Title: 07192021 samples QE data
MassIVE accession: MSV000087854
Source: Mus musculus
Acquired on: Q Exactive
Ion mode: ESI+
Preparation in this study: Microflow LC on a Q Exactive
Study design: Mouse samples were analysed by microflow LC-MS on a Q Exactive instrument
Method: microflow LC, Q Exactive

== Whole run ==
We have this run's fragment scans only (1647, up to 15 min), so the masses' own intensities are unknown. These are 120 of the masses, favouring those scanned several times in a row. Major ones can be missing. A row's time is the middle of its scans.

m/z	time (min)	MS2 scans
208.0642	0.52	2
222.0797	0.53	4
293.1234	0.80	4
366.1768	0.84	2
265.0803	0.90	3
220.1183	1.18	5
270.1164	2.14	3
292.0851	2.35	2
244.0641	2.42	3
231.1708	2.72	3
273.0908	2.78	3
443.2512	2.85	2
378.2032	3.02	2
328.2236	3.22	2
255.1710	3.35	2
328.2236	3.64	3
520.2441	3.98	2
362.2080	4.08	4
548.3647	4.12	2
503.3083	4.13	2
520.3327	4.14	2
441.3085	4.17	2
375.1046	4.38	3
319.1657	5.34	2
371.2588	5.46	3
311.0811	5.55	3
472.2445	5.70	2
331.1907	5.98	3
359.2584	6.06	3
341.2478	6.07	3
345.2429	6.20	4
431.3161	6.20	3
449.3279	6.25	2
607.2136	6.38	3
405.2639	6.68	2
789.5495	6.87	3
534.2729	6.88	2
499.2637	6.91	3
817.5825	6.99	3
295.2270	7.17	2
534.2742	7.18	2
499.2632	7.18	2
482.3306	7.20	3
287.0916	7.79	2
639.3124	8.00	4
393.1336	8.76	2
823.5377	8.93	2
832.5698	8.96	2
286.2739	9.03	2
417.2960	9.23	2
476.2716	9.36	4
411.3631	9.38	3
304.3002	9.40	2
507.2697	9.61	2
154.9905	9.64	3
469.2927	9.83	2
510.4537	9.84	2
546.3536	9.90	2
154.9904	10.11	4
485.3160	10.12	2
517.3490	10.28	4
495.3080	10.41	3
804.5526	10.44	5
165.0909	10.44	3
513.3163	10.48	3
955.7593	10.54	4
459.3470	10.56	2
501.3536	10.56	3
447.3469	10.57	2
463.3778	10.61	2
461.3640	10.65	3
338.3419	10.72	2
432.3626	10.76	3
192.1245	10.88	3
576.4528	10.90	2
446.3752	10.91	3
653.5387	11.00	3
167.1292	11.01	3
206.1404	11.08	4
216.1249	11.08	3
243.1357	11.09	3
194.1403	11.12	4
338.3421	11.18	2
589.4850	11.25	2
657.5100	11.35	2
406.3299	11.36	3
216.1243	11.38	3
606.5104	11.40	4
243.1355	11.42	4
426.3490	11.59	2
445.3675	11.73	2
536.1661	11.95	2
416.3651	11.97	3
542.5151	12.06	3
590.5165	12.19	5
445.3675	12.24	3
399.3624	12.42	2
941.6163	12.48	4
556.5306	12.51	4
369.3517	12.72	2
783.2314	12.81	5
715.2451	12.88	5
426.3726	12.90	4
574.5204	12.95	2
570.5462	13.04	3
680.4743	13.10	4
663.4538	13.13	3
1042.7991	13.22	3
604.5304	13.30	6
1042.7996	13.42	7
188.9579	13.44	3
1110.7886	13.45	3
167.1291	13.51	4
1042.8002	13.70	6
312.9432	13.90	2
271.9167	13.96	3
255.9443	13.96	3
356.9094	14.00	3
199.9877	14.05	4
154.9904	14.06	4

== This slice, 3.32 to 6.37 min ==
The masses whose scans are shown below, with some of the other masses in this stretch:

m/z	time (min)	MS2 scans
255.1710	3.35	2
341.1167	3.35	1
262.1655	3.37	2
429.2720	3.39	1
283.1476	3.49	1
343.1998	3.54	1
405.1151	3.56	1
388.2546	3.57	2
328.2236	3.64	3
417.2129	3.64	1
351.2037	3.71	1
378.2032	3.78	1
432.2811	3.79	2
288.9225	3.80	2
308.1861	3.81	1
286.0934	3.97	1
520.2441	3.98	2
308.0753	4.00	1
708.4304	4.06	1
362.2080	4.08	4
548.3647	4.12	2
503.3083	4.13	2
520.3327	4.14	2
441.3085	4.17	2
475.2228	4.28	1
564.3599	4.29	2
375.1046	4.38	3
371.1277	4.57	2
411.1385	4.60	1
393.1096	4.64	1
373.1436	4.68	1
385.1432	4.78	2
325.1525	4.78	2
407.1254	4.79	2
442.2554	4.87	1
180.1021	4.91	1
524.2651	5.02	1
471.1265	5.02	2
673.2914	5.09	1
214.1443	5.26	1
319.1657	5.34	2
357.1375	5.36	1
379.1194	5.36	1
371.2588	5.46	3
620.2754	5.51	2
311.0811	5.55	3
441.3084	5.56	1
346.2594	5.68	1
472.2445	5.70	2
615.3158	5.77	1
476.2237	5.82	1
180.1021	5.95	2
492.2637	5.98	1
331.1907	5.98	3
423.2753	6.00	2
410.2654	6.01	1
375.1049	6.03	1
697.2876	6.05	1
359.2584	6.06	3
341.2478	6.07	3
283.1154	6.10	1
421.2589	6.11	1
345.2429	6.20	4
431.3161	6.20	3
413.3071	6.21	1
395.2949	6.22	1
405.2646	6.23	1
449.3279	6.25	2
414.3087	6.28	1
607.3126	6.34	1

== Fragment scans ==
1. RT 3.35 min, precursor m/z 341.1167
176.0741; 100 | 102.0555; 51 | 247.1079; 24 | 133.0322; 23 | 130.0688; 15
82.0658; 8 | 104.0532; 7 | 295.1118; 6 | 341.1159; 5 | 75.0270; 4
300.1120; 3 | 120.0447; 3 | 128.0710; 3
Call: Best ion formula, uncertain: C15H21N2O5S+.
Annotated peaks:
  341.1159 precursor
  295.1118 C14H19N2O3S+ loss of CH2O2
  247.1079 C13H15N2O3+ loss of C2H6O2S
  176.0741 C7H14NO2S+
  133.0322 C5H9O2S+
  130.0688 C6H12NS+
  104.0532 C4H10NS+
  102.0555 C4H8NO2+
  82.0658 C5H8N+
  75.0270 C3H7S+

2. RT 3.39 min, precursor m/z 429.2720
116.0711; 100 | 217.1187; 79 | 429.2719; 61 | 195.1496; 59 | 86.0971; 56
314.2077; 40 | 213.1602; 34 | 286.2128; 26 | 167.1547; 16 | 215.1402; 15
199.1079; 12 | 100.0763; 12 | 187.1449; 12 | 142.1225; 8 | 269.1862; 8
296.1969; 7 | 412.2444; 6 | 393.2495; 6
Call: Likely formula C20H36N4O6 ([M+H]+, ion C20H37N4O6+).
Annotated peaks:
  429.2719 precursor
  412.2444 C20H34N3O6+ loss of NH3
  393.2495 C20H33N4O4+ loss of 2 H2O
  314.2077 C15H28N3O4+
  296.1969 C15H26N3O3+
  286.2128 C14H28N3O3+
  269.1862 C14H25N2O3+
  217.1187 C9H17N2O4+
  215.1402 C10H19N2O3+
  213.1602 C11H21N2O2+
  199.1079 C9H15N2O3+
  195.1496 C11H19N2O+
  187.1449 C9H19N2O2+
  167.1547 C10H19N2+
  142.1225 C8H16NO+
  116.0711 C5H10NO2+
  100.0763 C5H10NO+
  86.0971 C5H12N+

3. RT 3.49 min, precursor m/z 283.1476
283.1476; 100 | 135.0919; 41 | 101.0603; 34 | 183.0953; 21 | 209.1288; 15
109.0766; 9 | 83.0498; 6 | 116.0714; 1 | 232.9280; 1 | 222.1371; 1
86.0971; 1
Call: Candidate ion formulas, none certain: C14H23N2O2S+ 0.85. Top candidate: [M+H]+ of C14H22N2O2S. Assuming C14H23N2O2S+: peaks explained: 209.1288 C11H17N2O2+, 183.0953 C9H15N2S+, 135.0919 C8H11N2+, 109.0766 C6H9N2+, 101.0603 C5H9O2+, 83.0498 C5H7O+.

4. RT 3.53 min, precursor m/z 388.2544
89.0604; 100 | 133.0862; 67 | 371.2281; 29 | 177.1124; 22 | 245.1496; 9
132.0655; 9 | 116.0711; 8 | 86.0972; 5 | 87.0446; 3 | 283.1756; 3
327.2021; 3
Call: Likely Octaethylene glycol, OCCOCCOCCOCCOCCOCCOCCOCCO (C16H34O9, [M+NH4]+). Class: Organooxygen compounds.
Candidates for C16H34O9 [M+NH4]+, with the chance of each:
  Octaethylene glycol, OCCOCCOCCOCCOCCOCCOCCOCCO, p=0.90
  not listed, p=0.10
Annotated peaks:
  371.2281 C16H35O9+ loss of NH3
  177.1124 C8H17O4+ (*CCOCCOCCOCCO)
  133.0862 C6H13O3+ (*CCOCCOCCO)
  89.0604 C4H9O2+ (*CCOCCO)

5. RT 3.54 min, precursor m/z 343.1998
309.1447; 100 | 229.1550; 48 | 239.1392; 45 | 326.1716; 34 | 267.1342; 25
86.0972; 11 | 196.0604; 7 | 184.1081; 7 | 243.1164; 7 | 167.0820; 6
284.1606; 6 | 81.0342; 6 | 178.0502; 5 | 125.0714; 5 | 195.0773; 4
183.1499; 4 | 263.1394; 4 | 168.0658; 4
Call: Best ion formula, uncertain: C15H27N4O5+.
Annotated peaks:
  326.1716 C15H24N3O5+ loss of NH3
  284.1606 C13H22N3O4+ loss of C2H5NO
  267.1342 C13H19N2O4+ loss of C2H8N2O
  239.1392 C12H19N2O3+
  229.1550 C11H21N2O3+
  196.0604 C9H10NO4+
  195.0773 C9H11N2O3+
  184.1081 C8H14N3O2+
  178.0502 C9H8NO3+
  167.0820 C8H11N2O2+
  125.0714 C6H9N2O+
  86.0972 C5H12N+
  81.0342 C5H5O+

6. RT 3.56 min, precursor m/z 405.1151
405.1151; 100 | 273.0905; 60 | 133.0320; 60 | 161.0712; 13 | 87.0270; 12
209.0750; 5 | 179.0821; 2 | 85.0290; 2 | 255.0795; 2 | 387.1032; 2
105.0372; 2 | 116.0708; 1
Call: Candidate ion formulas, none certain: C19H22ClN4O2S+ 0.45; C16H25N2O6S2+ 0.22; C18H22N4O3PS+ 0.22.

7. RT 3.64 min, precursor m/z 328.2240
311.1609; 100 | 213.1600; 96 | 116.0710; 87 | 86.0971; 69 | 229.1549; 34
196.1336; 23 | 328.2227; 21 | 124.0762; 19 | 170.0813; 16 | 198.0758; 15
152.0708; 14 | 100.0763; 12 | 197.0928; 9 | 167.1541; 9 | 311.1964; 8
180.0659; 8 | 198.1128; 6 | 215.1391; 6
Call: Likely formula C16H29N3O4 ([M+H]+, ion C16H30N3O4+). Class: Carboxylic acids and derivatives.
Candidates for C16H29N3O4 [M+H]+, with the chance of each:
  Val-Leu-Pro, CC(C)CC(NC(=O)C(N)C(C)C)C(=O)N1CCCC1C(=O)O, p=0.15
  Val-Ile-Pro, CCC(C)C(NC(=O)C(N)C(C)C)C(=O)N1CCCC1C(=O)O, p=0.10
  Ile-Val-Pro, CCC(C)C(N)C(=O)NC(C(=O)N1CCCC1C(=O)O)C(C)C, p=0.05
  Leu-Val-Pro, CC(C)CC(N)C(=O)NC(C(=O)N1CCCC1C(=O)O)C(C)C, p=0.05
  not listed, p=0.65
Annotated peaks:
  328.2227 precursor
  311.1964 C16H27N2O4+ loss of NH3
  229.1549 C11H21N2O3+ loss of C5H9NO
  215.1391 C10H19N2O3+
  213.1600 C11H21N2O2+
  198.1128 C10H16NO3+
  198.0758 C9H12NO4+
  197.0928 C9H13N2O3+
  196.1336 C11H18NO2+
  180.0659 C9H10NO3+
  170.0813 C8H12NO3+
  167.1541 C10H19N2+
  152.0708 C8H10NO2+
  124.0762 C7H10NO+
  116.0710 C5H10NO2+
  100.0763 C5H10NO+
  86.0971 C5H12N+

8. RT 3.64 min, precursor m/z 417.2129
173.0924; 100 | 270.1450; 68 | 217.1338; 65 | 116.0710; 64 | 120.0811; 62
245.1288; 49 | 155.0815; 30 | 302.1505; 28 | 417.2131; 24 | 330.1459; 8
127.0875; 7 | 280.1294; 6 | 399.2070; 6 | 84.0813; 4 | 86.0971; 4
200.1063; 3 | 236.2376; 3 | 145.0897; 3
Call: [M+H]+ of C21H28N4O5; probably NC(Cc1ccccc1)C(=O)N1CCCC1C(=O)NCC(=O)N1CCCC1C(=O)O or a near isomer.
Annotated peaks:
  417.2131 precursor
  330.1459 C17H20N3O4+ loss of C4H9NO
  302.1505 C16H20N3O3+
  280.1294 C13H18N3O4+
  270.1450 C12H20N3O4+
  245.1288 C14H17N2O2+
  217.1338 C13H17N2O+
  173.0924 C7H13N2O3+
  155.0815 C7H11N2O2+
  127.0875 C6H11N2O+
  120.0811 C8H10N+
  116.0710 C5H10NO2+

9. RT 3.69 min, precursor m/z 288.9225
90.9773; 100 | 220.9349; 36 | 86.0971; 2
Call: Likely inorganic or metal-containing ion.

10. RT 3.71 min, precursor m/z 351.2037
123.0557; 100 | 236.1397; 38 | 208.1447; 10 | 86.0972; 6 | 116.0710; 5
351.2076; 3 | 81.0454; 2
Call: Likely formula C17H26N4O4 ([M+H]+, ion C17H27N4O4+). Class: Carboxylic acids and derivatives.
Annotated peaks:
  351.2076 precursor
  236.1397 C12H18N3O2+
  208.1447 C11H18N3O+
  123.0557 C6H7N2O+
  116.0710 C5H10NO2+
  86.0972 C5H12N+

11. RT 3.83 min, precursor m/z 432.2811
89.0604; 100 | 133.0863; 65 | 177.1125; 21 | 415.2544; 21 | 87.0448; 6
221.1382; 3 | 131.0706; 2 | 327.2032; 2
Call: Likely Nonaethylene glycol, OCCOCCOCCOCCOCCOCCOCCOCCOCCO (C18H38O10, [M+NH4]+). Class: Organooxygen compounds.
Candidates for C18H38O10 [M+NH4]+, with the chance of each:
  Nonaethylene glycol, OCCOCCOCCOCCOCCOCCOCCOCCOCCO, p=0.88
  not listed, p=0.12
Annotated peaks:
  415.2544 C18H39O10+ loss of NH3
  177.1125 C8H17O4+ (*CCOCCOCCOCCO)
  133.0863 C6H13O3+ (*CCOCCOCCO)
  89.0604 C4H9O2+ (*CCOCCO)
  87.0448 C4H7O2+

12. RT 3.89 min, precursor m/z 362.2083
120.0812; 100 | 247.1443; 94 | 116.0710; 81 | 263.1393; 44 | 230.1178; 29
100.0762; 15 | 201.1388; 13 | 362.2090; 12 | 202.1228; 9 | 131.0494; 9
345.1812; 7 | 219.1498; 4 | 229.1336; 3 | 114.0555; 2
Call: [M+H]+ of C19H27N3O4; a weak lead is Val-Phe-Pro, CC(C)C(N)C(=O)NC(Cc1ccccc1)C(=O)N1CCCC1C(=O)O or something close to it. Class: Carboxylic acids and derivatives.
Annotated peaks:
  362.2090 precursor
  345.1812 C19H25N2O4+ loss of NH3
  263.1393 C14H19N2O3+ loss of C5H9NO
  247.1443 C14H19N2O2+
  230.1178 C14H16NO2+
  202.1228 C13H16NO+
  201.1388 C13H17N2+
  131.0494 C9H7O+
  120.0812 C8H10N+
  116.0710 C5H10NO2+
  100.0762 C5H10NO+

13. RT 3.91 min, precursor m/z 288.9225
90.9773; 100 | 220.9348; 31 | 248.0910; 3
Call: Likely inorganic or metal-containing ion.

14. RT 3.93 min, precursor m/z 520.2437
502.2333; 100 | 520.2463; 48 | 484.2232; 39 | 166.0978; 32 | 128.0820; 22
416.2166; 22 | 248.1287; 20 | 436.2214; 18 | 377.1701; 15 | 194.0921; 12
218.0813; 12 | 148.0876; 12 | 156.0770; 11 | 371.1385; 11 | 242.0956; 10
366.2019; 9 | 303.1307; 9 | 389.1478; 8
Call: Neutral losses: H2O to 502.2333, 2 H2O to 484.2232. Low-mass fragments fit 166.0978 C8H12N3O+, 156.0770 C6H10N3O2+, 148.0876 C8H10N3+, 128.0820 C5H10N3O+.

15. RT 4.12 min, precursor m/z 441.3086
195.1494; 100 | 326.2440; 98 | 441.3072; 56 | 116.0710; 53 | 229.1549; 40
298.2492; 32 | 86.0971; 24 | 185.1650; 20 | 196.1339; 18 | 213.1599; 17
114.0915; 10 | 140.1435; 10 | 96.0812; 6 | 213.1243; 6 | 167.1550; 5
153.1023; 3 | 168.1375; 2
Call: Likely formula C22H40N4O5 ([M+H]+, ion C22H41N4O5+).
Annotated peaks:
  441.3072 precursor
  326.2440 C17H32N3O3+
  298.2492 C16H32N3O2+
  229.1549 C11H21N2O3+
  213.1599 C11H21N2O2+
  213.1243 C10H17N2O3+
  196.1339 C11H18NO2+
  195.1494 C11H19N2O+
  185.1650 C10H21N2O+
  167.1550 C10H19N2+
  140.1435 C9H18N+
  116.0710 C5H10NO2+
  114.0915 C6H12NO+
  96.0812 C6H10N+
  86.0971 C5H12N+

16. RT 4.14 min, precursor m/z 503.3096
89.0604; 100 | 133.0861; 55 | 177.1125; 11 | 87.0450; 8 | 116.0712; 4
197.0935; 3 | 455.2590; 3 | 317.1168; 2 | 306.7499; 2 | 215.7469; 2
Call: Low-mass fragments fit 133.0861 C6H13O3+, 89.0604 C4H9O2+, 87.0450 C4H7O2+.

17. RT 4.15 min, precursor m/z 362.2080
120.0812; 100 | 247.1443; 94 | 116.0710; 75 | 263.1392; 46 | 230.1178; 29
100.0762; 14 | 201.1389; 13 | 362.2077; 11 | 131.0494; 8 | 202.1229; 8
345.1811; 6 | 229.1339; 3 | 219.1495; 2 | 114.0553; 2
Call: [M+H]+ of C19H27N3O4; a weak lead is Val-Phe-Pro, CC(C)C(N)C(=O)NC(Cc1ccccc1)C(=O)N1CCCC1C(=O)O or something close to it.
Annotated peaks:
  362.2077 precursor
  345.1811 C19H25N2O4+ loss of NH3
  263.1392 C14H19N2O3+ loss of C5H9NO
  247.1443 C14H19N2O2+
  230.1178 C14H16NO2+
  202.1229 C13H16NO+
  201.1389 C13H17N2+
  131.0494 C9H7O+
  120.0812 C8H10N+
  116.0710 C5H10NO2+
  100.0762 C5H10NO+

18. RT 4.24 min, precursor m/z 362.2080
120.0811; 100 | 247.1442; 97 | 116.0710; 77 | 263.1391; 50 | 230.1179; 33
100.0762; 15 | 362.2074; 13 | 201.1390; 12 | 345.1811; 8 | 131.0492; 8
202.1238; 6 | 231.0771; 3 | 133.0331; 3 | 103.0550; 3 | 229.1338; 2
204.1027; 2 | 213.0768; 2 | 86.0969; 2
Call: [M+H]+ of C19H27N3O4; a weak lead is Val-Phe-Pro, CC(C)C(N)C(=O)NC(Cc1ccccc1)C(=O)N1CCCC1C(=O)O or something close to it.
Annotated peaks:
  362.2074 precursor
  345.1811 C19H25N2O4+ loss of NH3
  263.1391 C14H19N2O3+ loss of C5H9NO
  247.1442 C14H19N2O2+
  230.1179 C14H16NO2+
  202.1238 C13H16NO+
  201.1390 C13H17N2+
  131.0492 C9H7O+
  120.0811 C8H10N+
  116.0710 C5H10NO2+
  100.0762 C5H10NO+

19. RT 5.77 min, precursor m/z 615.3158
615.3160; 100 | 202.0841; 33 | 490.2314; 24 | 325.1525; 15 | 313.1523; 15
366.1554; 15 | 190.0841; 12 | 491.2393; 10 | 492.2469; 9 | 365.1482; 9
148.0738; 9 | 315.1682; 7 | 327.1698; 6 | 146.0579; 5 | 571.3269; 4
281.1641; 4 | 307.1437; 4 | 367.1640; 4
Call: Likely formula C33H44N4O6 ([M+Na]+, ion C33H44N4NaO6+). Class: Tetrapyrroles and derivatives.
Candidates for C33H44N4O6 [M+Na]+, with the chance of each:
  Urobilinogen, CCC1=C(C)C(Cc2[nH]c(Cc3[nH]c(CC4NC(=O)C(C)=C4CC)c(C)c3CCC(=O)O)c(CCC(=O)O)c2C)NC1=O, p=0.47
  CCC1=C(C)C(Cc2[nH]c(Cc3[nH]c(CC4NC(=O)C(CC)=C4C)c(C)c3CCC(=O)O)c(CCC(=O)O)c2C)NC1=O, p=0.04
  CCC1=C(C)C(Cc2[nH]c(Cc3[nH]c(CC4NC(=O)C(C)C4CC)c(C)c3CCC(=O)O)c(CCC(=O)O)c2C)=NC1=O, p=0.04
  not listed, p=0.45
Annotated peaks:
  615.3160 precursor
  571.3269 C32H44N4NaO4+ loss of CO2
  492.2469 C26H35N3NaO5+
  491.2393 C26H34N3NaO5+•
  490.2314 C26H33N3NaO5+
  327.1698 C17H24N2NaO3+
  281.1641 C16H22N2NaO+
  202.0841 C10H13NNaO2+
  190.0841 C9H13NNaO2+
  148.0738 C7H11NNaO+
  146.0579 C7H9NNaO+

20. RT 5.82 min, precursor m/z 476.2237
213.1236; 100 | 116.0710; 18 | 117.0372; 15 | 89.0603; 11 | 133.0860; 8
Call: Best ion formula, uncertain: C24H34N3O5S+. Class: Polypeptides.
Annotated peaks:
  213.1236 C10H17N2O3+
  117.0372 C5H9OS+
  116.0710 C5H10NO2+

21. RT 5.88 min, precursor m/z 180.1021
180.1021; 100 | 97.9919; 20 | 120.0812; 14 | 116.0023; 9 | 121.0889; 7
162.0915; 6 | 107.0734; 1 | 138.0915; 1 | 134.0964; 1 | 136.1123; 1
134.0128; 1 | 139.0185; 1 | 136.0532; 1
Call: Best ion formula, uncertain: C10H14NO2+.

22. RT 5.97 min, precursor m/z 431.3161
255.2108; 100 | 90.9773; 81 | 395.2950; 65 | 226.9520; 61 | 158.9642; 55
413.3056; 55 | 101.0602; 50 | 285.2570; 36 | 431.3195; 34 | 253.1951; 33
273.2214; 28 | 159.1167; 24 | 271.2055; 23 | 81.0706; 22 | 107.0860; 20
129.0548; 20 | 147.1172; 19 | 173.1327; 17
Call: Ion formula C27H43O4+; adduct and structure open. Another ion of the same compound would help confirm this.
Annotated peaks:
  431.3195 precursor
  413.3056 C27H41O3+ loss of H2O
  395.2950 C27H39O2+ loss of 2 H2O
  273.2214 C19H29O+
  271.2055 C19H27O+
  255.2108 C19H27+
  253.1951 C19H25+
  173.1327 C13H17+
  159.1167 C12H15+
  147.1172 C11H15+
  129.0548 C6H9O3+
  107.0860 C8H11+
  101.0602 C5H9O2+
  81.0706 C6H9+

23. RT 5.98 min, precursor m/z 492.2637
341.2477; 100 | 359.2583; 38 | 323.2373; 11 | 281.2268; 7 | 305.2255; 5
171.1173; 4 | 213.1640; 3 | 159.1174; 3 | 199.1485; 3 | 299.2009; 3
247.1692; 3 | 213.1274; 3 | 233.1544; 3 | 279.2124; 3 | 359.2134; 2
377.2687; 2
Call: Likely formula C23H38O8S ([M+NH4]+, ion C23H42NO8S+).

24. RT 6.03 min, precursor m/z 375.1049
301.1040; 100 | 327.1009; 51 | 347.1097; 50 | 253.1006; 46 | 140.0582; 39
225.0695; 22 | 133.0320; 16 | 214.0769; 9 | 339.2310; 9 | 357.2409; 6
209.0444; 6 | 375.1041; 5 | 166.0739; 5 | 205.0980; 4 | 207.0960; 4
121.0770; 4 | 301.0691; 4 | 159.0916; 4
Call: Likely formula C15H22N2O5S2 ([M+H]+, ion C15H23N2O5S2+).
Annotated peaks:
  375.1041 precursor
  347.1097 C14H23N2O4S2+ loss of CO
  327.1009 C14H19N2O5S+ loss of CH4S
  301.1040 C13H21N2O2S2+ loss of C2H2O3
  253.1006 C12H17N2O2S+
  225.0695 C10H13N2O2S+
  209.0444 C10H9O5+
  207.0960 C11H15N2S+
  205.0980 C11H13N2O2+
  140.0582 C6H8N2O2+•
  133.0320 C5H9O2S+
  121.0770 C7H9N2+

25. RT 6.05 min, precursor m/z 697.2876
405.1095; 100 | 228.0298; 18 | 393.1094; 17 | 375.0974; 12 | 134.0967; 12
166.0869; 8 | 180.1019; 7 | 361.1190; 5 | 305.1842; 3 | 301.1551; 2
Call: Candidate ion formulas, none certain: C38H41N4O9+ 0.12. Low-mass fragments fit 134.0967 C9H12N+.

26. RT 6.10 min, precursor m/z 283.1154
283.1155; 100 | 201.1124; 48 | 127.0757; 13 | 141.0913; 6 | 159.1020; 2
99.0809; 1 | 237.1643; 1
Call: Best ion formula, uncertain: C12H20NaO6+.
Candidates for C12H20O6 [M+Na]+, with the chance of each:
  COC1(C)CC(OC(C)=O)OC(C)C1OC(C)=O, p=0.10
  2,2-bis(acetyloxymethyl)butyl acetate, CCC(COC(C)=O)(COC(C)=O)COC(C)=O, p=0.07
  not listed, p=0.83
Annotated peaks:
  283.1155 precursor
  201.1124 C10H17O4+ loss of C2H3NaO2
  159.1020 C8H15O3+
  141.0913 C8H13O2+
  127.0757 C7H11O2+

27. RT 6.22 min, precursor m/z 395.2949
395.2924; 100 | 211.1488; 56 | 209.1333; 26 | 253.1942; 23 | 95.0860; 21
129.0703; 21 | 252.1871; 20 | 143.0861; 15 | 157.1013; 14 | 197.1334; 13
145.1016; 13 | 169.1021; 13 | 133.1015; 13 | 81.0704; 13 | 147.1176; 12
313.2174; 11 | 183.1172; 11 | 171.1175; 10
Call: Low-mass fragments fit 171.1175 C13H15+, 169.1021 C13H13+, 157.1013 C12H13+, 147.1176 C11H15+, 145.1016 C11H13+, 143.0861 C11H11+, 133.1015 C10H13+, 129.0703 C10H9+, 95.0860 C7H11+, 81.0704 C6H9+.

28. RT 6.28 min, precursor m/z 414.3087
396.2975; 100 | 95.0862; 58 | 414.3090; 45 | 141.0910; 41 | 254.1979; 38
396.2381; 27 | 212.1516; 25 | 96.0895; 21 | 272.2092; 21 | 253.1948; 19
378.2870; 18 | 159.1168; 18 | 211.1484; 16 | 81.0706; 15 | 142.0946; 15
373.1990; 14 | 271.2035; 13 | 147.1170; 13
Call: Best ion formula, uncertain: C27H41O3+. What was isolated is the M+1 isotope of that ion.

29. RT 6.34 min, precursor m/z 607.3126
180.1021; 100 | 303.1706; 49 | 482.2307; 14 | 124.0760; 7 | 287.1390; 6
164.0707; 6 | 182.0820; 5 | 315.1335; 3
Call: Likely formula C33H42N4O7 ([M+H]+, ion C33H43N4O7+). Class: Tetrapyrroles and derivatives.
Annotated peaks:
  482.2307 C26H32N3O6+
  303.1706 C17H23N2O3+
  287.1390 C16H19N2O3+
  182.0820 C9H12NO3+
  180.1021 C10H14NO2+
  164.0707 C9H10NO2+
  124.0760 C7H10NO+

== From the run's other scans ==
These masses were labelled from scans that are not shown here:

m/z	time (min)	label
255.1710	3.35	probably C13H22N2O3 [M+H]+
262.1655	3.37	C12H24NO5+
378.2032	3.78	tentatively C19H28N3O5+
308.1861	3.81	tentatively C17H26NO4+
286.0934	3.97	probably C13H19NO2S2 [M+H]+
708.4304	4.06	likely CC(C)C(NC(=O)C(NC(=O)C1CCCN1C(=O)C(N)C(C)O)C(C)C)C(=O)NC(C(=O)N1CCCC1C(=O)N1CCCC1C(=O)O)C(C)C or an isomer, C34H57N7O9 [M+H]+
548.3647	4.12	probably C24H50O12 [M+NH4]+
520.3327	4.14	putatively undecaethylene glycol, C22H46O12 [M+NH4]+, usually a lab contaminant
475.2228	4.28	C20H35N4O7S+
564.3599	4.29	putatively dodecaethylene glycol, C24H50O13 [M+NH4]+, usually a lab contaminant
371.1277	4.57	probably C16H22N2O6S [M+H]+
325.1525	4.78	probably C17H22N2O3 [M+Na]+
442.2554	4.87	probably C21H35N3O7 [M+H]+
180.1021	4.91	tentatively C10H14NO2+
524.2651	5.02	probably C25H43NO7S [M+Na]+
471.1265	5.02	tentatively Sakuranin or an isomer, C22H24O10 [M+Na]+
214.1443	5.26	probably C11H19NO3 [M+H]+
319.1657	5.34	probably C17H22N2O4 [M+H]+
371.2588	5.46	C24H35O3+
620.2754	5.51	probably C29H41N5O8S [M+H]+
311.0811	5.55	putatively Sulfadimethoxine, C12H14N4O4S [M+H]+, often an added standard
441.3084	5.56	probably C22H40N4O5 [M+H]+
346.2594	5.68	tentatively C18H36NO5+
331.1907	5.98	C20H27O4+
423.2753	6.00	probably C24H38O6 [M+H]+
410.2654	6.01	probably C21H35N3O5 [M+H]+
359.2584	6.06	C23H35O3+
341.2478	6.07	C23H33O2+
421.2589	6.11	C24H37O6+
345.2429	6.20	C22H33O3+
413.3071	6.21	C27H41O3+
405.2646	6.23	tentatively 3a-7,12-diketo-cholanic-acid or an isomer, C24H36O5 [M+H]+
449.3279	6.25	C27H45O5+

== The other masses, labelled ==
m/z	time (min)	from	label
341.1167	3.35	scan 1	tentatively C15H21N2O5S+
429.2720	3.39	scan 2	probably C20H36N4O6 [M+H]+
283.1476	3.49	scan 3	unassigned
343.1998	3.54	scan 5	tentatively C15H27N4O5+
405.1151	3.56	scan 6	unassigned
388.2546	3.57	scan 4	likely Octaethylene glycol, C16H34O9 [M+NH4]+, usually a lab contaminant
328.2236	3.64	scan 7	probably C16H29N3O4 [M+H]+
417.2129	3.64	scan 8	likely NC(Cc1ccccc1)C(=O)N1CCCC1C(=O)NCC(=O)N1CCCC1C(=O)O or an isomer, C21H28N4O5 [M+H]+
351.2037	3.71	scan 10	probably C17H26N4O4 [M+H]+
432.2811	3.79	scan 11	likely Nonaethylene glycol, C18H38O10 [M+NH4]+, usually a lab contaminant
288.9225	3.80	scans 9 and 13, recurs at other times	probably an inorganic or metal-containing ion (perhaps background, or a peak's tail)
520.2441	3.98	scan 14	unassigned
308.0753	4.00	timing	probably [M+Na]+ of the molecule that gives 286.0934 (C13H19NO2S2)
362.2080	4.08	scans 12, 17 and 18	tentatively Val-Phe-Pro or an isomer, C19H27N3O4 [M+H]+
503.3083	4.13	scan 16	unassigned
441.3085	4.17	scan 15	probably C22H40N4O5 [M+H]+
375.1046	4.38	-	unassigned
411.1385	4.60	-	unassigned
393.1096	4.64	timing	probably [M+Na]+ of the molecule that gives 371.1277 (C16H22N2O6S)
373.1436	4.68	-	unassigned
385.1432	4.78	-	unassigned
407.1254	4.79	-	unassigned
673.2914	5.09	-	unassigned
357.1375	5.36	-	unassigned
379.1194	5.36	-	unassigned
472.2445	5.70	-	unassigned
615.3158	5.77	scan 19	probably C33H44N4O6 [M+Na]+
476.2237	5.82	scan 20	tentatively C24H34N3O5S+
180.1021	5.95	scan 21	tentatively C10H14NO2+
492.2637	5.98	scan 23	probably C23H38O8S [M+NH4]+
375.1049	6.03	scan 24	probably C15H22N2O5S2 [M+H]+
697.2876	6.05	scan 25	unassigned
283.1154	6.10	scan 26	tentatively C12H20NaO6+
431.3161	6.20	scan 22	probably C27H43O4+
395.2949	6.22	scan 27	unassigned
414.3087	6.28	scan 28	perhaps an isotope peak of C27H41O3+
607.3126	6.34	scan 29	probably C33H42N4O7 [M+H]+

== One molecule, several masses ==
- At 3.97 min, 2 masses probably come from one molecule, C13H19NO2S2: 286.0934 [M+H]+ and 308.0753 [M+Na]+.
- At 4.57 min, 2 masses probably come from one molecule, C16H22N2O6S: 371.1277 [M+H]+ and 393.1096 [M+Na]+.